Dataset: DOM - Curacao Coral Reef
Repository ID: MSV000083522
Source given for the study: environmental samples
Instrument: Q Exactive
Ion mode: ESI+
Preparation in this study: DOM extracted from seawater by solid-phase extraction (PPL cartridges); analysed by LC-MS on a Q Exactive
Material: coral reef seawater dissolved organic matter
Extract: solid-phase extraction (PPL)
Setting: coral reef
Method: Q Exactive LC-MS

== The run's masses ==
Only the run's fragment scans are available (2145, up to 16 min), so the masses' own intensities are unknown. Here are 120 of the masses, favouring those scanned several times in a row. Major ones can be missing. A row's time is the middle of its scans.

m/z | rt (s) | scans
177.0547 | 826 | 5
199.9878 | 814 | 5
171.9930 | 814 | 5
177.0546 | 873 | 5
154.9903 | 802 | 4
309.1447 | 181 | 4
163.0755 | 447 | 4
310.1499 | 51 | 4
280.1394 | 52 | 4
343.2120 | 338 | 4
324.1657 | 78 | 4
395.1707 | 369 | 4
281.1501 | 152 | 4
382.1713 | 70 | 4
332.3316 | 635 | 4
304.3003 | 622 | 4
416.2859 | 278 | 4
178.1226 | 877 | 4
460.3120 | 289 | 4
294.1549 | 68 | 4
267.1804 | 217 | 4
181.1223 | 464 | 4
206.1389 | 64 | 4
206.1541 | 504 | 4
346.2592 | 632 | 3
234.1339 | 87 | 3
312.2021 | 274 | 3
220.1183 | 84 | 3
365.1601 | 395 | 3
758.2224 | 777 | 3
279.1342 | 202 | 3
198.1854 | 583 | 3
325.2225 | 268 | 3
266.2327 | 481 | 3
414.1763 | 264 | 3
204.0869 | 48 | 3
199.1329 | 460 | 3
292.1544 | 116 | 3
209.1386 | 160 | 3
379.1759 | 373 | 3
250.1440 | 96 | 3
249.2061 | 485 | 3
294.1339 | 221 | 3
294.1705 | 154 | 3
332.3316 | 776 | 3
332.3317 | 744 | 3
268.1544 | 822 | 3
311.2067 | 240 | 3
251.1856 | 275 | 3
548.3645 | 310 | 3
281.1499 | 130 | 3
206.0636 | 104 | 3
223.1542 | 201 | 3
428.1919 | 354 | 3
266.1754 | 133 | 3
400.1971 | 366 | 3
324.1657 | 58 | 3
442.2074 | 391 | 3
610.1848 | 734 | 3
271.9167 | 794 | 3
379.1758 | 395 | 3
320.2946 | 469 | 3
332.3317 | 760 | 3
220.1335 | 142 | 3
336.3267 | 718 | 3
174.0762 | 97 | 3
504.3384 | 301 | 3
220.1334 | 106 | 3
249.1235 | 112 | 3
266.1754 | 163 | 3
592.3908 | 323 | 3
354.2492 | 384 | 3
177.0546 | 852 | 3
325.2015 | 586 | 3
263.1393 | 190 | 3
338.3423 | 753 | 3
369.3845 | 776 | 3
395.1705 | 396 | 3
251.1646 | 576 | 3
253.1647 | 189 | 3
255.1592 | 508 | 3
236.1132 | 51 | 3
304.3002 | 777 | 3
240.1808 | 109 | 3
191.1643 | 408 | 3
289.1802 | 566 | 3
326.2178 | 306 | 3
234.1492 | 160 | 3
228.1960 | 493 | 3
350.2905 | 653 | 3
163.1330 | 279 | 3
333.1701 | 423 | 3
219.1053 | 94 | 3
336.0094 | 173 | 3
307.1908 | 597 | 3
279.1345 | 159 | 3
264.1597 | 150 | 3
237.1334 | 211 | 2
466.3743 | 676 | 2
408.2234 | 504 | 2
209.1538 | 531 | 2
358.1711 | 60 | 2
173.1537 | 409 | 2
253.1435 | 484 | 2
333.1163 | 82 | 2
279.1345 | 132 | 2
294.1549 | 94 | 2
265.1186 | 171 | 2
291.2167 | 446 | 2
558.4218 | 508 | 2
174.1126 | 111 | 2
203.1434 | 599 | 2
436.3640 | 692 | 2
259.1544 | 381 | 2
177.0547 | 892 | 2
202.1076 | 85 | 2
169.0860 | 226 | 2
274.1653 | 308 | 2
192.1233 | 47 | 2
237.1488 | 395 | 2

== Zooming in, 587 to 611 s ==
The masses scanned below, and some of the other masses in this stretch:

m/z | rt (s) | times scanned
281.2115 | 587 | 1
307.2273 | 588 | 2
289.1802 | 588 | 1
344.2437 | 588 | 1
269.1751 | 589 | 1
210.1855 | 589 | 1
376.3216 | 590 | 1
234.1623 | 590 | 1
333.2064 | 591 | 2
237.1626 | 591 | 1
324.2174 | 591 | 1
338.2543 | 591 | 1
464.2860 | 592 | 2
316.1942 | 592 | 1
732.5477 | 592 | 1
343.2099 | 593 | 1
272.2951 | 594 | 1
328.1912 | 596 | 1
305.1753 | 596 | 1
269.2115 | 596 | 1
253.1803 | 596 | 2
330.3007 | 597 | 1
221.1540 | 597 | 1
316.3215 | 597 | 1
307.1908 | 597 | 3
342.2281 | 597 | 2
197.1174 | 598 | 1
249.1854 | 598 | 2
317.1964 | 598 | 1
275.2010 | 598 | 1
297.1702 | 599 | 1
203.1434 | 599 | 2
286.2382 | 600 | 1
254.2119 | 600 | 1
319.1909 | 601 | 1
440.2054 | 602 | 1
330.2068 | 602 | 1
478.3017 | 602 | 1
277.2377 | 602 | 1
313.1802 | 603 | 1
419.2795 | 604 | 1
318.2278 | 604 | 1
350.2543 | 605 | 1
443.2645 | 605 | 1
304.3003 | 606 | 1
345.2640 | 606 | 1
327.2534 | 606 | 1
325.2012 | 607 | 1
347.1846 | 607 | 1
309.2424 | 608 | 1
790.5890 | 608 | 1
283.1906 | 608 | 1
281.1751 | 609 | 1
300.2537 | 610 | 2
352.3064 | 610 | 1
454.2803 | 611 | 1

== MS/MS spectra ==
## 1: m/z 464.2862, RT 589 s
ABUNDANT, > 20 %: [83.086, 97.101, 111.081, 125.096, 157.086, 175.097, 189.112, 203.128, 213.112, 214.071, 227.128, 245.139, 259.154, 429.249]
Ion formula C22H42NO9+; adduct and structure open.
Fragment ions: 429.249: C22H37O8+ (loss of H2O + NH3) | 259.154: C13H23O5+ | 245.139: C12H21O5+ | 227.128: C12H19O4+ | 214.071: C9H12NO5+ | 213.112: C11H17O4+ | 203.128: C10H19O4+ | 189.112: C9H17O4+ | 175.097: C8H15O4+ | 157.086: C8H13O3+ | 125.096: C8H13O+ | 111.081: C7H11O+ | 97.101: C7H13+ | 83.086: C6H11+

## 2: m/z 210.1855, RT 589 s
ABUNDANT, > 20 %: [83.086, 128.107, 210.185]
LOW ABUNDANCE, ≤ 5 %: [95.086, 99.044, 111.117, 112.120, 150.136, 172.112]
Ion formula C13H24NO+; adduct and structure open.
Candidates for C13H23NO [M+H]+, with the chance of each: 0.22 N,N-dicyclohexylformamide, O=CN(C1CCCCC1)C1CCCCC1 | 0.05 N-cyclohexylcyclohexanecarboxamide, O=C(NC1CCCCC1)C1CCCCC1 | 0.73 not listed
Fragment ions: 210.185: C13H24NO+ precursor | 128.107: C7H14NO+ (loss of C6H10) | 111.117: C8H15+ (loss of C5H9NO) | 83.086: C6H11+

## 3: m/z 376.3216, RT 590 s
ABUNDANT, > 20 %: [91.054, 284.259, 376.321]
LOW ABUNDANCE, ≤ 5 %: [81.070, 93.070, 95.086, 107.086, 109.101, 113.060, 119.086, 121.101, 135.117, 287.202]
Ion C24H42NO2+, likely [M]+ of C24H42NO2; structure open.
Fragment ions: 376.321: C24H42NO2+ precursor | 284.259: C17H34NO2+ (loss of C7H8) | 113.060: C6H9O2+ | 95.086: C7H11+ | 91.054: C7H7+

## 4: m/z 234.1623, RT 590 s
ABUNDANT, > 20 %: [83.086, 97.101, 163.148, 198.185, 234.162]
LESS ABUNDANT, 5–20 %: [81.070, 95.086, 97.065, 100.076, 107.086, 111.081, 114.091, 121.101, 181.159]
Tentatively 12-chlorododecanamide, NC(=O)CCCCCCCCCCCCl or a related isomer (C12H24ClNO, [M+H]+).
Fragment ions: 234.162: C12H25ClNO+ precursor | 198.185: C12H24NO+ (loss of HCl) | 121.101: C9H13+ | 114.091: C6H12NO+ | 111.081: C7H11O+ | 107.086: C8H11+ | 100.076: C5H10NO+ | 97.101: C7H13+ | 97.065: C6H9O+ | 95.086: C7H11+ | 83.086: C6H11+ | 81.070: C6H9+

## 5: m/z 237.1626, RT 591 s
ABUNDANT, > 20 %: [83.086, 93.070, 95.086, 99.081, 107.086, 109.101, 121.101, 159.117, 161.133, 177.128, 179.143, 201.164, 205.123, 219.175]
Small ions: 161.133 C12H17+, 159.117 C12H15+, 121.101 C9H13+, 109.101 C8H13+, 107.086 C8H11+, 95.086 C7H11+, 93.070 C7H9+, 83.086 C6H11+.

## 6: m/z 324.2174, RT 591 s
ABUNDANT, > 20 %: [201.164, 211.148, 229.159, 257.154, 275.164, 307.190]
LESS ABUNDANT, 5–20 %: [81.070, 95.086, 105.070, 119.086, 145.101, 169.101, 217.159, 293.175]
Ion C18H30NO4+, likely [M+NH4]+ of C18H26O4; structure open.
Candidates for C18H26O4 [M+NH4]+, with the chance of each: 0.10 COC(=O)CCC1(C)C(C)CCC23COC(=O)C2=CCCC31 | 0.06 COC(=O)C1CC2C(=CCC3C(C)(C)CCCC23C)C(=O)O1 | 0.84 not listed
Fragment ions: 307.190: C18H27O4+ (loss of NH3) | 293.175: C17H25O4+ (loss of CH5N) | 275.164: C17H23O3+ | 257.154: C17H21O2+ | 229.159: C16H21O+ | 217.159: C15H21O+ | 211.148: C16H19+ | 201.164: C15H21+ | 169.101: C13H13+ | 145.101: C11H13+ | 119.086: C9H11+ | 105.070: C8H9+ | 95.086: C7H11+ | 81.070: C6H9+

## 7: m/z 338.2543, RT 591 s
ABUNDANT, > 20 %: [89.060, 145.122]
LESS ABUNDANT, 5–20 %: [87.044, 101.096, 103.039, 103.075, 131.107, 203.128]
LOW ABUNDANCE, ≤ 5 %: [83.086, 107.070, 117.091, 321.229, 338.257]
Ion C16H36NO6+, likely [M+NH4]+ of C16H32O6; structure open.
Candidates for C16H32O6 [M+NH4]+, with the chance of each: 0.46 2-(2-butoxyethoxy)ethyl 2-(2-butoxyethoxy)acetate, CCCCOCCOCCOC(=O)COCCOCCCC | 0.54 not listed
Fragment ions: 338.257: C16H36NO6+ precursor | 145.122: C8H17O2+ | 131.107: C7H15O2+ | 103.075: C5H11O2+ | 103.039: C4H7O3+ | 101.096: C6H13O+ | 89.060: C4H9O2+ | 87.044: C4H7O2+

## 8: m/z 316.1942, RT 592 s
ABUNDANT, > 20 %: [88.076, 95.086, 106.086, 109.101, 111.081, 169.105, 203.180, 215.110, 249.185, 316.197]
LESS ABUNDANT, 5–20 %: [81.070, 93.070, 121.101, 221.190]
Ion C16H30NO3S+, likely [M+H]+ of C16H29NO3S; structure open. This scan alone may not settle the call.
Fragment ions: 316.197: C16H30NO3S+ precursor | 249.185: C16H25O2+ | 221.190: C15H25O+ (loss of CH5NO2S) | 215.110: C11H19O2S+ | 203.180: C15H23+ | 169.105: C10H17S+ | 121.101: C9H13+ | 111.081: C7H11O+ | 109.101: C8H13+ | 106.086: C4H12NO2+ | 95.086: C7H11+ | 93.070: C7H9+ | 88.076: C4H10NO+ | 81.070: C6H9+

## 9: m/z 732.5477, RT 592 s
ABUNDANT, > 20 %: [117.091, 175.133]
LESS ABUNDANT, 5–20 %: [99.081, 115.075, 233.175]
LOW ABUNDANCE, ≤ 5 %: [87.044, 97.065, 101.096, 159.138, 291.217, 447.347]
[M+NH4]+ of C36H74O13, probably PPG (12), CC(O)COC(C)COC(C)COC(C)COC(C)COC(C)COC(C)COC(C)COC(C)COC(C)COC(C)COC(C)CO. Likely class: Organooxygen compounds.
Candidates for C36H74O13 [M+NH4]+, with the chance of each: 0.89 PPG (12), CC(O)COC(C)COC(C)COC(C)COC(C)COC(C)COC(C)COC(C)COC(C)COC(C)COC(C)COC(C)CO | 0.11 not listed
Fragment ions: 233.175: C12H25O4+ | 175.133: C9H19O3+ | 117.091: C6H13O2+ | 115.075: C6H11O2+ | 101.096: C6H13O+ | 99.081: C6H11O+

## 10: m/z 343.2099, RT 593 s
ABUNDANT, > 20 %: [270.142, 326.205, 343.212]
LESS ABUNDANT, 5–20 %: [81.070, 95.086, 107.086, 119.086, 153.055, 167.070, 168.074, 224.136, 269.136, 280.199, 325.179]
Comes out with scan 7, and together they fit one molecule, C16H32O6, as [M+NH4]+ there and [M+Na]+ here. Going by this scan only: Small ions: 167.070 C9H11O3+, 153.055 C8H9O3+, 119.086 C9H11+, 107.086 C8H11+, 95.086 C7H11+, 81.070 C6H9+.

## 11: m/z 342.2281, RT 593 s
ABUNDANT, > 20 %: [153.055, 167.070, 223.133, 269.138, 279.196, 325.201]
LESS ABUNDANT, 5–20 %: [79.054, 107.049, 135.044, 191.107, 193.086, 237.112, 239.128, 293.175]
Ion C18H32NO5+, likely [M+NH4]+ of C18H28O5; structure open.
Fragment ions: 325.201: C18H29O5+ (loss of NH3) | 293.175: C17H25O4+ | 279.196: C17H27O3+ (loss of CH5NO2) | 269.138: C14H21O5+ (loss of C4H11N) | 239.128: C13H19O4+ | 223.133: C13H19O3+ | 167.070: C9H11O3+ | 153.055: C8H9O3+ | 135.044: C8H7O2+ | 107.049: C7H7O+ | 79.054: C6H7+

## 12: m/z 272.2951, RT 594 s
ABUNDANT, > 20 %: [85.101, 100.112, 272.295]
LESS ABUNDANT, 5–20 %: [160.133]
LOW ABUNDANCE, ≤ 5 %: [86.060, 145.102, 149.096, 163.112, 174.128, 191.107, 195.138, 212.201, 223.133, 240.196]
Ion C17H38NO+, likely [M+H]+ of C17H37NO; structure open.
Fragment ions: 272.295: C17H38NO+ precursor | 100.112: C6H14N+ | 85.101: C6H13+

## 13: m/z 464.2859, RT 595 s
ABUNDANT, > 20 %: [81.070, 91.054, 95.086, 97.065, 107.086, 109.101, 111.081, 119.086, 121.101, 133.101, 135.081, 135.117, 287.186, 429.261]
Ion C22H42NO9+, likely [M+NH4]+ of C22H38O9; structure open.
Fragment ions: 287.186: C15H27O5+ | 135.117: C10H15+ | 135.081: C9H11O+ | 133.101: C10H13+ | 121.101: C9H13+ | 119.086: C9H11+ | 111.081: C7H11O+ | 109.101: C8H13+ | 107.086: C8H11+ | 97.065: C6H9O+ | 95.086: C7H11+ | 91.054: C7H7+ | 81.070: C6H9+

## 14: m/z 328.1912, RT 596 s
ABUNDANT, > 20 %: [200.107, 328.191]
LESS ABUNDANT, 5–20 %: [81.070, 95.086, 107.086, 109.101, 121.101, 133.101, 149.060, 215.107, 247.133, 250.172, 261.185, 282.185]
Ion formula C20H26NO3+; adduct and structure open.
Fragment ions: 328.191: C20H26NO3+ precursor | 282.185: C19H24NO+ (loss of CH2O2) | 261.185: C17H25O2+ (loss of C3HNO) | 250.172: C19H22+• | 247.133: C15H19O3+ (loss of C5H7N) | 215.107: C14H15O2+ | 200.107: C13H14NO+ | 149.060: C9H9O2+ | 133.101: C10H13+ | 121.101: C9H13+ | 109.101: C8H13+ | 107.086: C8H11+ | 95.086: C7H11+ | 81.070: C6H9+

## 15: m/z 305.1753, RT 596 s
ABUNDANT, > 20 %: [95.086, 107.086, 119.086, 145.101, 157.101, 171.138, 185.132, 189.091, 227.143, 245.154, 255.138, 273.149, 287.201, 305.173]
Ion formula C18H25O4+; adduct and structure open.
Fragment ions: 305.173: C18H25O4+ precursor | 273.149: C17H21O3+ (loss of CH4O) | 255.138: C17H19O2+ | 245.154: C16H21O2+ (loss of C2H4O2) | 227.143: C16H19O+ (loss of C2H6O3) | 189.091: C12H13O2+ | 185.132: C14H17+ | 171.138: C10H19O2+ | 157.101: C12H13+ | 145.101: C11H13+ | 119.086: C9H11+ | 107.086: C8H11+ | 95.086: C7H11+

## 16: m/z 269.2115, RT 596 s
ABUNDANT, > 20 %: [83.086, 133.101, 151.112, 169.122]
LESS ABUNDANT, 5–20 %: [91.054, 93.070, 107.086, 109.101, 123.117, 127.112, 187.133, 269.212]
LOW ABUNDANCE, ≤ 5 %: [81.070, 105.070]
Ion formula C16H29O3+; adduct and structure open.
Fragment ions: 269.212: C16H29O3+ precursor | 187.133: C10H19O3+ (loss of C6H10) | 169.122: C10H17O2+ | 151.112: C10H15O+ | 133.101: C10H13+ | 127.112: C8H15O+ | 123.117: C9H15+ | 109.101: C8H13+ | 107.086: C8H11+ | 93.070: C7H9+ | 91.054: C7H7+ | 83.086: C6H11+

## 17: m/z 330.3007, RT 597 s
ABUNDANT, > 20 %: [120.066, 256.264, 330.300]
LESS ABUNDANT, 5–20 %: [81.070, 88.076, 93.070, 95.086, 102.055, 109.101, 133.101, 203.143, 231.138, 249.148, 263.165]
Tentatively CCCCCCCCCCCCCCCNC(C(=O)O)C(C)O or a related isomer (C19H39NO3, [M+H]+).
Candidates for C19H39NO3 [M+H]+, with the chance of each: 0.16 CCCCCCCCCCCCCCCNC(C(=O)O)C(C)O | 0.84 not listed
Fragment ions: 330.300: C19H40NO3+ precursor | 256.264: C16H34NO+ (loss of C3H6O2) | 133.101: C10H13+ | 120.066: C4H10NO3+ | 109.101: C8H13+ | 102.055: C4H8NO2+ | 95.086: C7H11+ | 93.070: C7H9+ | 88.076: C4H10NO+ | 81.070: C6H9+

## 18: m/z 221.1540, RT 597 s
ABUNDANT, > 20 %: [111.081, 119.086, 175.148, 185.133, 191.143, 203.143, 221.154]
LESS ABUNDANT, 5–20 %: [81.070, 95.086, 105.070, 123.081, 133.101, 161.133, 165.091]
Ion formula C14H21O2+; adduct and structure open.
Fragment ions: 221.154: C14H21O2+ precursor | 203.143: C14H19O+ (loss of H2O) | 191.143: C13H19O+ (loss of CH2O) | 185.133: C14H17+ (loss of 2 H2O) | 175.148: C13H19+ (loss of CH2O2) | 165.091: C10H13O2+ (loss of C4H8) | 161.133: C12H17+ (loss of C2H4O2) | 133.101: C10H13+ (loss of C4H8O2) | 123.081: C8H11O+ (loss of C6H10O) | 119.086: C9H11+ | 111.081: C7H11O+ | 105.070: C8H9+ | 95.086: C7H11+ | 81.070: C6H9+

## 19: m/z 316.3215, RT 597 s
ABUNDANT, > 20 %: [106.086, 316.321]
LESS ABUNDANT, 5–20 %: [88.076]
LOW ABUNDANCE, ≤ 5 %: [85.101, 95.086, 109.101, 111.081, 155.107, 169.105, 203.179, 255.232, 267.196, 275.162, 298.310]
Ion formula C19H42NO2+; adduct and structure open. Likely class: Fatty Acyls.
Fragment ions: 316.321: C19H42NO2+ precursor | 298.310: C19H40NO+ (loss of H2O) | 109.101: C8H13+ | 95.086: C7H11+ | 85.101: C6H13+

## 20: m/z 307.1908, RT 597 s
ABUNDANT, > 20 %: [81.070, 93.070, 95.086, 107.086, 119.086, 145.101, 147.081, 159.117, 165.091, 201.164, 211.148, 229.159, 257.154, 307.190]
Ion formula C18H27O4+; adduct and structure open.
Fragment ions: 307.190: C18H27O4+ precursor | 257.154: C17H21O2+ | 229.159: C16H21O+ (loss of C2H6O3) | 211.148: C16H19+ | 201.164: C15H21+ | 165.091: C10H13O2+ | 159.117: C12H15+ | 147.081: C10H11O+ | 145.101: C11H13+ | 119.086: C9H11+ | 107.086: C8H11+ | 95.086: C7H11+ | 93.070: C7H9+ | 81.070: C6H9+

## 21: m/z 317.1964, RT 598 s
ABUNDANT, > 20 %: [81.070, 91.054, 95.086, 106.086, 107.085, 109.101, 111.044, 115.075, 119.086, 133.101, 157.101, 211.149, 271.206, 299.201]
Ion C16H29O6+, likely [M+H]+ of C16H28O6; structure open. Likely class: Fatty Acyls. This scan alone may not settle the call.
Fragment ions: 157.101: C12H13+ | 133.101: C10H13+ | 119.086: C9H11+ | 115.075: C6H11O2+ | 111.044: C6H7O2+ | 109.101: C8H13+ | 107.085: C8H11+ | 95.086: C7H11+ | 91.054: C7H7+ | 81.070: C6H9+

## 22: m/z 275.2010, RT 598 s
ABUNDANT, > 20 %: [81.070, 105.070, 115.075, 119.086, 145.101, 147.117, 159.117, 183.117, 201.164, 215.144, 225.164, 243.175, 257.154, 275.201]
Ion formula C18H27O2+; adduct and structure open.
Fragment ions: 275.201: C18H27O2+ precursor | 243.175: C17H23O+ (loss of CH4O) | 225.164: C17H21+ | 215.144: C15H19O+ (loss of C3H8O) | 201.164: C15H21+ (loss of C3H6O2) | 159.117: C12H15+ | 147.117: C11H15+ | 145.101: C11H13+ | 119.086: C9H11+ | 115.075: C6H11O2+ | 105.070: C8H9+ | 81.070: C6H9+

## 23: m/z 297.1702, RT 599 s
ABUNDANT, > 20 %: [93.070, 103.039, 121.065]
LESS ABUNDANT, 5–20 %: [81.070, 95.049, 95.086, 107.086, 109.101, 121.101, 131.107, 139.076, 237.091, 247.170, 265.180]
Best ion formula, uncertain: C16H25O5+.
Fragment ions: 139.076: C8H11O2+ | 131.107: C7H15O2+ | 121.101: C9H13+ | 121.065: C8H9O+ | 109.101: C8H13+ | 107.086: C8H11+ | 103.039: C4H7O3+ | 95.086: C7H11+ | 95.049: C6H7O+ | 93.070: C7H9+ | 81.070: C6H9+

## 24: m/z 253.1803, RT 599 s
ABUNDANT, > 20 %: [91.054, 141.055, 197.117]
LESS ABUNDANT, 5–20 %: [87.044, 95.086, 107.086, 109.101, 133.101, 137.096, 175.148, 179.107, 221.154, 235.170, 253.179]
Ion C15H25O3+, likely [M+H]+ of C15H24O3; structure open.
Fragment ions: 253.179: C15H25O3+ precursor | 235.170: C15H23O2+ (loss of H2O) | 221.154: C14H21O2+ (loss of CH4O) | 197.117: C11H17O3+ (loss of C4H8) | 179.107: C11H15O2+ (loss of C4H10O) | 175.148: C13H19+ (loss of C2H6O3) | 141.055: C7H9O3+ | 137.096: C9H13O+ | 133.101: C10H13+ | 109.101: C8H13+ | 107.086: C8H11+ | 95.086: C7H11+ | 91.054: C7H7+ | 87.044: C4H7O2+

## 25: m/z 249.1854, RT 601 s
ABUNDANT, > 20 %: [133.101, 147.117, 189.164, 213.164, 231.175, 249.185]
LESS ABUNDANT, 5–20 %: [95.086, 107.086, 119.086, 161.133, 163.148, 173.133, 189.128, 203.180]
Ion formula C16H25O2+; adduct and structure open.
Fragment ions: 249.185: C16H25O2+ precursor | 231.175: C16H23O+ (loss of H2O) | 213.164: C16H21+ (loss of 2 H2O) | 203.180: C15H23+ (loss of CH2O2) | 189.164: C14H21+ (loss of C2H4O2) | 189.128: C13H17O+ (loss of C3H8O) | 173.133: C13H17+ (loss of C3H8O2) | 163.148: C12H19+ (loss of C4H6O2) | 161.133: C12H17+ (loss of C4H8O2) | 147.117: C11H15+ | 133.101: C10H13+ | 119.086: C9H11+ | 107.086: C8H11+ | 95.086: C7H11+

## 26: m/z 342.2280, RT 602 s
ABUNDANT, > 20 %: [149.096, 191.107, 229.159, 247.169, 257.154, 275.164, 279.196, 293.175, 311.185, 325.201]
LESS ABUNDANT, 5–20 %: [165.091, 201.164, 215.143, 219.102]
Ion C18H32NO5+, likely [M+NH4]+ of C18H28O5; structure open.
Fragment ions: 325.201: C18H29O5+ (loss of NH3) | 311.185: C17H27O5+ (loss of CH5N) | 293.175: C17H25O4+ | 279.196: C17H27O3+ (loss of CH5NO2) | 275.164: C17H23O3+ | 257.154: C17H21O2+ | 247.169: C16H23O2+ | 229.159: C16H21O+ | 215.143: C15H19O+ | 201.164: C15H21+ | 165.091: C10H13O2+ | 149.096: C10H13O+

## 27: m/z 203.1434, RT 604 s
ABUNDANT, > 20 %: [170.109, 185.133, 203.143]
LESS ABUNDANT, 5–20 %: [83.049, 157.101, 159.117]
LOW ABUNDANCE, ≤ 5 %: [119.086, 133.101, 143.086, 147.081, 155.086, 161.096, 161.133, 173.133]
Ion formula C14H19O+; adduct and structure open.
Fragment ions: 203.143: C14H19O+ precursor | 185.133: C14H17+ (loss of H2O) | 173.133: C13H17+ (loss of CH2O) | 170.109: C13H14+• | 161.133: C12H17+ (loss of C2H2O) | 159.117: C12H15+ (loss of C2H4O) | 157.101: C12H13+ (loss of C2H6O) | 83.049: C5H7O+

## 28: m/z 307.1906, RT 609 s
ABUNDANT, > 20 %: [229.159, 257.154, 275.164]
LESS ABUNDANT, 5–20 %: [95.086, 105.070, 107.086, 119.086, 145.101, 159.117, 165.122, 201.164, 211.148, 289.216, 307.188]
Ion formula C18H27O4+; adduct and structure open.
Fragment ions: 307.188: C18H27O4+ precursor | 275.164: C17H23O3+ (loss of CH4O) | 257.154: C17H21O2+ | 229.159: C16H21O+ (loss of C2H6O3) | 211.148: C16H19+ | 201.164: C15H21+ | 159.117: C12H15+ | 145.101: C11H13+ | 119.086: C9H11+ | 107.086: C8H11+ | 105.070: C8H9+ | 95.086: C7H11+

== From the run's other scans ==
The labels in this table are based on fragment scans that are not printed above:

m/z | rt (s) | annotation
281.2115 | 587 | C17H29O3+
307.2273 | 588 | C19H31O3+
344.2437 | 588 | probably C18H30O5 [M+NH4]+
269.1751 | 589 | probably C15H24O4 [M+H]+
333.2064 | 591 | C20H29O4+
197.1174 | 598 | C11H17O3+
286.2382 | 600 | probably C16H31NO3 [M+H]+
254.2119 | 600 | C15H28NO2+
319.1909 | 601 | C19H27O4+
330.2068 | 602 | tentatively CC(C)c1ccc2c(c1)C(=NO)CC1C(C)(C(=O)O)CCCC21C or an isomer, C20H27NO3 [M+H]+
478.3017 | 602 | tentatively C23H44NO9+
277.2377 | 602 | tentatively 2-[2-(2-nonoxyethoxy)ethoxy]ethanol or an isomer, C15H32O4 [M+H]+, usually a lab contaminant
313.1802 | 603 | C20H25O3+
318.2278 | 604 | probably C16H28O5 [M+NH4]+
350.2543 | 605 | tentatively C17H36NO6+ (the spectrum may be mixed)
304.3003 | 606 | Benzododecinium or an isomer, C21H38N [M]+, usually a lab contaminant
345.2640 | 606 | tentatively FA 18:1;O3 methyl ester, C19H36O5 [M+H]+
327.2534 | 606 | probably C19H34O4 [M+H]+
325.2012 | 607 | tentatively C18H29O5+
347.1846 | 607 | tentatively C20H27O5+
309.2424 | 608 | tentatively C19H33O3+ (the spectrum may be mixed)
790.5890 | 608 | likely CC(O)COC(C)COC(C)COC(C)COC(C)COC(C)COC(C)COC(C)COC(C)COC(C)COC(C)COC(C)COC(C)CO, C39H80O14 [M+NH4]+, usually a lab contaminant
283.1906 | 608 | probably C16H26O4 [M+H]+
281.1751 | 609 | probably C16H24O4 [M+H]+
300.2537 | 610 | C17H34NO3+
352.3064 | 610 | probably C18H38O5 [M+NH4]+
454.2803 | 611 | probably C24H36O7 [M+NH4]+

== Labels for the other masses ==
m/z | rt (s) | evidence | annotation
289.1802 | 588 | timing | probably [M+H-H2O]+ of the molecule that gives 324.2174 (C18H26O4)
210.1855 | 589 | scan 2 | C13H24NO+
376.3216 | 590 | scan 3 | probably C24H42NO2 [M]+
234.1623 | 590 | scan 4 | tentatively 12-chlorododecanamide or an isomer, C12H24ClNO [M+H]+
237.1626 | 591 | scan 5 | no label
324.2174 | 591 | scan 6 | probably C18H26O4 [M+NH4]+
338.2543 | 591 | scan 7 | probably C16H32O6 [M+NH4]+
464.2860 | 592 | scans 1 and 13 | probably C22H38O9 [M+NH4]+
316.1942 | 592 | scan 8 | probably C16H29NO3S [M+H]+
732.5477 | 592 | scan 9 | likely PPG (12), C36H74O13 [M+NH4]+, usually a lab contaminant
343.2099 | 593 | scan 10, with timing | probably [M+Na]+ of the molecule that gives 338.2543 (C16H32O6)
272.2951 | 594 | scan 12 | probably C17H37NO [M+H]+
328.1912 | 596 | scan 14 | C20H26NO3+
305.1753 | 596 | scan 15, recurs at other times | C18H25O4+ (perhaps background, or a peak's tail)
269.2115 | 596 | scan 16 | C16H29O3+
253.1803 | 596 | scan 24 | probably C15H24O3 [M+H]+
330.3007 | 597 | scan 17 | tentatively CCCCCCCCCCCCCCCNC(C(=O)O)C(C)O or an isomer, C19H39NO3 [M+H]+
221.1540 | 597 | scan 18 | C14H21O2+
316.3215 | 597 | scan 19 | C19H42NO2+
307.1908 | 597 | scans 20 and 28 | C18H27O4+
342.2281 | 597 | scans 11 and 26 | probably C18H28O5 [M+NH4]+
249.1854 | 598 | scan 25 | C16H25O2+
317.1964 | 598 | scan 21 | probably C16H28O6 [M+H]+
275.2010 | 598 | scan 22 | C18H27O2+
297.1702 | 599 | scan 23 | tentatively C16H25O5+
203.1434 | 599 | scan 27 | C14H19O+
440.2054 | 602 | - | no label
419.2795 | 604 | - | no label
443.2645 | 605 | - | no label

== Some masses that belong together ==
- At 591 s, 2 masses probably come from one molecule, C18H26O4: 324.2174 [M+NH4]+ and 289.1802 [M+H-H2O]+.
- At 591 s, 2 masses probably come from one molecule, C16H32O6: 338.2543 [M+NH4]+ and 343.2099 [M+Na]+.